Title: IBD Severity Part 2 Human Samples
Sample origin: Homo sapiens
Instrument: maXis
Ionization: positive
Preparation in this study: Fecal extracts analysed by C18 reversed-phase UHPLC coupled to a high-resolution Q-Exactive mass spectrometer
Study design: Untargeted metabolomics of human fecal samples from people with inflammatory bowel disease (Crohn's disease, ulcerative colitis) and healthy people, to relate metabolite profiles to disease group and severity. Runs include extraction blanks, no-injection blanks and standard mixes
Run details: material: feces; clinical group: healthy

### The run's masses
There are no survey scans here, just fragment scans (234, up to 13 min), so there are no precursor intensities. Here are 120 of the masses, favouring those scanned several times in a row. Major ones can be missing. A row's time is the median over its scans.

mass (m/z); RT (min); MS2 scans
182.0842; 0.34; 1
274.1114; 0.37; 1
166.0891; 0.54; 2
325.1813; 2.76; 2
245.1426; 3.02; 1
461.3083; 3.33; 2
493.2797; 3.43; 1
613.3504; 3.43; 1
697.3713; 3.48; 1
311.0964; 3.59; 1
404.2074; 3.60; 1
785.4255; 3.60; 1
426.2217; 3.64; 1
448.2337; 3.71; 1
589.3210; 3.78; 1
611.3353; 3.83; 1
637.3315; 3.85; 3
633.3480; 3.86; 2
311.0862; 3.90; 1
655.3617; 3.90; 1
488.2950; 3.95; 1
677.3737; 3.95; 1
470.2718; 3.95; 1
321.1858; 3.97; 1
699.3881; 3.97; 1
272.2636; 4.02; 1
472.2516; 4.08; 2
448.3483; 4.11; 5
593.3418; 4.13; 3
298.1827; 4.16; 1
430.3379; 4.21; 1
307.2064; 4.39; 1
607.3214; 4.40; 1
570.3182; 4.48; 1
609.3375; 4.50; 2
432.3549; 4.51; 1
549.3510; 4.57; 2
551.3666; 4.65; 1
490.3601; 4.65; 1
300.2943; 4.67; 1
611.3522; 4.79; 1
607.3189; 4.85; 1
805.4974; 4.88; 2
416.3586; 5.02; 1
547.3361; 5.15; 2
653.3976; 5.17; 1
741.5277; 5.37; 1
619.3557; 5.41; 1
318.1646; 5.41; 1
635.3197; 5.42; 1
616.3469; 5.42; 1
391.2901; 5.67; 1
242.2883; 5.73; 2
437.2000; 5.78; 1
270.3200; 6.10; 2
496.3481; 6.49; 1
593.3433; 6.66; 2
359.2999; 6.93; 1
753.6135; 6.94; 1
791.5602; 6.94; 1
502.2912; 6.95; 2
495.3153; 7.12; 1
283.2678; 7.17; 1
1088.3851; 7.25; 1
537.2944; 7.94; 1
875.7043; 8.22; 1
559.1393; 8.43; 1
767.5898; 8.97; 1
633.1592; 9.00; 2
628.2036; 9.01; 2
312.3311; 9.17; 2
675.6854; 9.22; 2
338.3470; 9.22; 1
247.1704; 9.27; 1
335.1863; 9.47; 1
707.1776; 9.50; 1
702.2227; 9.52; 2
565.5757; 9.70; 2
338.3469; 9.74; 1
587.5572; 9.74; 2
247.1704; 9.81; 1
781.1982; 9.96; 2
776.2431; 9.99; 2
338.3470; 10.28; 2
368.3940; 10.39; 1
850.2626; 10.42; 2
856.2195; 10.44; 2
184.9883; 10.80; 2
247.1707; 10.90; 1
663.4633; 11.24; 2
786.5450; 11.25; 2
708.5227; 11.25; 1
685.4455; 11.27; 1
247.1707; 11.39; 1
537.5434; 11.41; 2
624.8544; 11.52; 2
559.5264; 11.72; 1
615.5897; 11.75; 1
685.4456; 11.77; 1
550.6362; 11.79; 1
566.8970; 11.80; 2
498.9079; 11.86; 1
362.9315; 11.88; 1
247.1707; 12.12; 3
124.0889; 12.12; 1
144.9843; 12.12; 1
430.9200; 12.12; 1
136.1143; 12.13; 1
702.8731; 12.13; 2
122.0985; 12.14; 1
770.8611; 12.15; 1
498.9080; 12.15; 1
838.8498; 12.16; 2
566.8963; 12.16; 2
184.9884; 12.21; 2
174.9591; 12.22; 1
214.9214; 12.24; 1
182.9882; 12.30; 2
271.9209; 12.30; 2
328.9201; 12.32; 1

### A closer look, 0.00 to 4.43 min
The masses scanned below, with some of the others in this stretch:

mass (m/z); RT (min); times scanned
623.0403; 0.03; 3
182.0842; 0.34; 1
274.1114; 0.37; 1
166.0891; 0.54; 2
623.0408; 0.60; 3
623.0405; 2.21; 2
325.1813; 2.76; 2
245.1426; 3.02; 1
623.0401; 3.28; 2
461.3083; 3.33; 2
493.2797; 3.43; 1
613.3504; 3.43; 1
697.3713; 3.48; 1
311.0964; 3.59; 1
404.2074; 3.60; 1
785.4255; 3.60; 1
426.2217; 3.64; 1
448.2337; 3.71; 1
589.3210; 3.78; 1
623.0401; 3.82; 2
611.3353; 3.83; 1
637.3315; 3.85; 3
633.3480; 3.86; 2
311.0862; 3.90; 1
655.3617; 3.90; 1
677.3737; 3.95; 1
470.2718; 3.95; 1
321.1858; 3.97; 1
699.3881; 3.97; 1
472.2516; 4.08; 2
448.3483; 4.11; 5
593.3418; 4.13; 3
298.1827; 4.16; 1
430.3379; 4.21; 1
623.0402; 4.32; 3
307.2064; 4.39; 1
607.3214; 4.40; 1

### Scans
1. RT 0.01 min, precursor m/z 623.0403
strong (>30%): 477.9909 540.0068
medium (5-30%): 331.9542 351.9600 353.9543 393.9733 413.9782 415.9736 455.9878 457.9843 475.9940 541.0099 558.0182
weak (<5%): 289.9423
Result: Likely inorganic or metal-containing ion. This scan alone may not settle the call. Confidence 0.75.

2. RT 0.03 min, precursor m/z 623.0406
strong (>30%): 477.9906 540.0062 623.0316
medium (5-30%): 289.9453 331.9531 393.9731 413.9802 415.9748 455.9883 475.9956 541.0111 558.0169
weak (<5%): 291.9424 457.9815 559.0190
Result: Likely inorganic or metal-containing ion. This scan alone may not settle the call. Confidence 0.71.

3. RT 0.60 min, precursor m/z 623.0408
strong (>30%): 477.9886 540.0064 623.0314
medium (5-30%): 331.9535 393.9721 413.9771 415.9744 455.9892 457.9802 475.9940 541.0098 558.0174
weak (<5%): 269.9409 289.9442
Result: Likely inorganic or metal-containing ion. This scan alone may not settle the call. Confidence 0.69.

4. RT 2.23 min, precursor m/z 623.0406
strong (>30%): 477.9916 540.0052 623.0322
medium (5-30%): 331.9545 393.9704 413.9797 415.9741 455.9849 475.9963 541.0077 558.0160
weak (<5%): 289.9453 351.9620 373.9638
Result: Likely inorganic or metal-containing ion. This scan alone may not settle the call. Confidence 0.76.

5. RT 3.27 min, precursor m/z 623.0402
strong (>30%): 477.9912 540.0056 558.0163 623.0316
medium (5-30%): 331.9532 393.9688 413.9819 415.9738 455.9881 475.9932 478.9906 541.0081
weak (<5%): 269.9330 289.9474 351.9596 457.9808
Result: Likely inorganic or metal-containing ion. This scan alone may not settle the call. Confidence 0.75.

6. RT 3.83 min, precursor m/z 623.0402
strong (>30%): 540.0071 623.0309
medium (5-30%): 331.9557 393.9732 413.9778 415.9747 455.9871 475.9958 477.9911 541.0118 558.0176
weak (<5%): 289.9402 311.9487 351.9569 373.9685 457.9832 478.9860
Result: Likely inorganic or metal-containing ion. This scan alone may not settle the call. Confidence 0.77.

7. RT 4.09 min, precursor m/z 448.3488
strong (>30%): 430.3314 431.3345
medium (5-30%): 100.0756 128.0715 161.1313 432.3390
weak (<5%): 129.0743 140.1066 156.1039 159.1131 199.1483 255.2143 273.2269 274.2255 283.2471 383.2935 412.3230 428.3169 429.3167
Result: Ion formula C27H46NO4+; adduct and structure open. Confidence 0.95. Likely class: Steroids and steroid derivatives. This scan alone may not settle the call.
Fragment ions:
- m/z 100.0756 C5H10NO+
- m/z 128.0715 C6H10NO2+
- m/z 161.1313 C12H17+
- m/z 430.3314 C27H44NO3+

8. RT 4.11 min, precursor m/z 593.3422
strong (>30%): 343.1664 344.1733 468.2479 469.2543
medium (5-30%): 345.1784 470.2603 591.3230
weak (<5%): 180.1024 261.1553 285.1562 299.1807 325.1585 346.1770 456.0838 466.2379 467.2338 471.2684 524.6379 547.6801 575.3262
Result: C33H45N4O6+; most likely C33H44N4O6 as [M+H]+. No structure assigned. Confidence 0.88. Likely class: Tetrapyrroles and derivatives.
Ranked candidates for C33H44N4O6 [M+H]+:
- 0.12 CCC1=C(C)C(=O)NC1CC1=NC(=Cc2[nH]c(CC3NC(=O)C(CC)C3C)c(C)c2CCC(=O)O)C(CCC(=O)O)=C1C (in silico)
- 0.04 CCC=C(C)C(Cc1[nH]c(C=C2N=C(CC3NC(=O)C(C)=C3CC)C(C)=C2CCC(=O)O)c(CCC(=O)O)c1C)NC=O
- 0.84 none of these
Fragment ions:
- m/z 344.1733 C22H22N3O+
- m/z 466.2379 C31H32NO3+
- m/z 469.2543 C28H37O6+

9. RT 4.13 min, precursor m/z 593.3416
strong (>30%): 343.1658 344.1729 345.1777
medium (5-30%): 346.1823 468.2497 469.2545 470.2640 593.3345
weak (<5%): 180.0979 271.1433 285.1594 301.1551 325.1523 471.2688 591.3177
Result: C33H45N4O6+; most likely C33H44N4O6 as [M+H]+. No structure assigned. Confidence 0.88. Likely class: Tetrapyrroles and derivatives.
Ranked candidates for C33H44N4O6 [M+H]+:
- 0.12 CCC1=C(C)C(=O)NC1CC1=NC(=Cc2[nH]c(CC3NC(=O)C(CC)C3C)c(C)c2CCC(=O)O)C(CCC(=O)O)=C1C (in silico)
- 0.04 CCC=C(C)C(Cc1[nH]c(C=C2N=C(CC3NC(=O)C(C)=C3CC)C(C)=C2CCC(=O)O)c(CCC(=O)O)c1C)NC=O
- 0.84 none of these
Fragment ions:
- m/z 344.1729 C22H22N3O+
- m/z 469.2545 C28H37O6+
- m/z 593.3345 C33H45N4O6+ (precursor)

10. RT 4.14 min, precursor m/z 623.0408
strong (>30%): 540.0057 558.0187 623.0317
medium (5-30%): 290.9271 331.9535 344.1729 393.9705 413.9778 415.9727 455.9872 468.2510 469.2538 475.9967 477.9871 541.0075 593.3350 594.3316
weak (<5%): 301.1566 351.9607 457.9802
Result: Likely inorganic or metal-containing ion. This scan alone may not settle the call. Confidence 0.76.

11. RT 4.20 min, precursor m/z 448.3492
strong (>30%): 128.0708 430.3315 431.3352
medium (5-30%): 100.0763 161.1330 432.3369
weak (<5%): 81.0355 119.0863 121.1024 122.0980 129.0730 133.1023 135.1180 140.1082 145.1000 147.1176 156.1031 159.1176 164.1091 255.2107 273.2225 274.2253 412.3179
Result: Ion formula probably C27H46NO4+. This scan alone may not settle the call. Confidence 0.71.
Fragment ions:
- m/z 100.0763 C5H10NO+
- m/z 128.0708 C6H10NO2+
- m/z 161.1330 C12H17+
- m/z 255.2107 C19H27+
- m/z 273.2225 C19H29O+
- m/z 430.3315 C27H44NO3+

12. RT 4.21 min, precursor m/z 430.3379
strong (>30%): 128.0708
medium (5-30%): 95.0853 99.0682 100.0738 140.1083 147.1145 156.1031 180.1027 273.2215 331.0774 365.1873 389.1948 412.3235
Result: Ion formula probably C27H44NO3+. This scan alone may not settle the call. Confidence 0.75.
Fragment ions:
- m/z 95.0853 C7H11+
- m/z 100.0738 C5H10NO+
- m/z 128.0708 C6H10NO2+
- m/z 147.1145 C11H15+
- m/z 180.1027 C10H14NO2+
- m/z 273.2215 C19H29O+
- m/z 412.3235 C27H42NO2+

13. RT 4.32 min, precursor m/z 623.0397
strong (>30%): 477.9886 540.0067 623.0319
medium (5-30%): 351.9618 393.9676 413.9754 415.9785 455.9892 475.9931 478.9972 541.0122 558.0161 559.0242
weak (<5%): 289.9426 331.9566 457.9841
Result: Likely inorganic or metal-containing ion. This scan alone may not settle the call. Confidence 0.77.

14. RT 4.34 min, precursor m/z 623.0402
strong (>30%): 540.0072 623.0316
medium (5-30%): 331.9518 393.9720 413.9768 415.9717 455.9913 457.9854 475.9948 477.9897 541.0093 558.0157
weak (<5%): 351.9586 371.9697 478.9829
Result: Likely inorganic or metal-containing ion. This scan alone may not settle the call. Confidence 0.76.

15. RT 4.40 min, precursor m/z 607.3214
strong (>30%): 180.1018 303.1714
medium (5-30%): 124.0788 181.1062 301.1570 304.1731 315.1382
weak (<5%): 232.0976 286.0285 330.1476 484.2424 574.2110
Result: C33H43N4O7+; most likely C33H42N4O7 as [M+H]+. No structure assigned. Confidence 0.88. Likely class: Tetrapyrroles and derivatives.
Fragment ions:
- m/z 180.1018 C10H14NO2+
- m/z 301.1570 C22H21O+
- m/z 315.1382 C22H19O2+
- m/z 330.1476 C22H20NO2+

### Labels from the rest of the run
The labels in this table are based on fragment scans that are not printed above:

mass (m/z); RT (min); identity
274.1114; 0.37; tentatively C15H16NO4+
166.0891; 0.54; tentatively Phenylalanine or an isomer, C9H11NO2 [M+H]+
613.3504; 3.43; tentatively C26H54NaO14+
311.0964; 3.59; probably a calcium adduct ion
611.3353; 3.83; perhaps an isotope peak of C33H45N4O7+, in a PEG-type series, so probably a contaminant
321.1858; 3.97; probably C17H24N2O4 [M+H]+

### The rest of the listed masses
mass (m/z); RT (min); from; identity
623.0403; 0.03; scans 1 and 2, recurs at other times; probably an inorganic or metal-containing ion (perhaps background, or a peak's tail)
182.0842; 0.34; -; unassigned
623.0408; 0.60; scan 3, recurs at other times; probably an inorganic or metal-containing ion (perhaps background, or a peak's tail)
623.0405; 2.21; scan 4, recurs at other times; probably an inorganic or metal-containing ion (perhaps background, or a peak's tail)
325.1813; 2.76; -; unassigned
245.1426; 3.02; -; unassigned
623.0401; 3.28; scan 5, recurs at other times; probably an inorganic or metal-containing ion (perhaps background, or a peak's tail)
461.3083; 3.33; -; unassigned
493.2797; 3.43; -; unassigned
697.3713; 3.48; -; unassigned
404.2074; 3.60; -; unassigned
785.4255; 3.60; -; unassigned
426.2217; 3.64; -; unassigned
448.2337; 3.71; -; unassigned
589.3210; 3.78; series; probably an ethoxylated polymer, one of a series with steps of C2H4O
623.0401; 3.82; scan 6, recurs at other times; probably an inorganic or metal-containing ion (perhaps background, or a peak's tail)
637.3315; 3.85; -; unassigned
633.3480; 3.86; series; probably an ethoxylated polymer, one of a series with steps of C2H4O
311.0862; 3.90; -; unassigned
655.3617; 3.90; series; probably an ethoxylated polymer, one of a series with steps of C2H4O
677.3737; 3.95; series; probably an ethoxylated polymer, one of a series with steps of C2H4O
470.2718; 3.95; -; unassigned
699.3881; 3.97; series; probably an ethoxylated polymer, one of a series with steps of C2H4O
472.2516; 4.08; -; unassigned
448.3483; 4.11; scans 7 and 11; probably C27H46NO4+
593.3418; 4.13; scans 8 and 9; probably C33H44N4O6 [M+H]+
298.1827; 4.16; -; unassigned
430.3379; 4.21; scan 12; tentatively C27H44NO3+
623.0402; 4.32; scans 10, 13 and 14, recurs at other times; probably an inorganic or metal-containing ion (perhaps background, or a peak's tail)
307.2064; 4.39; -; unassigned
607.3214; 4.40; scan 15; probably C33H42N4O7 [M+H]+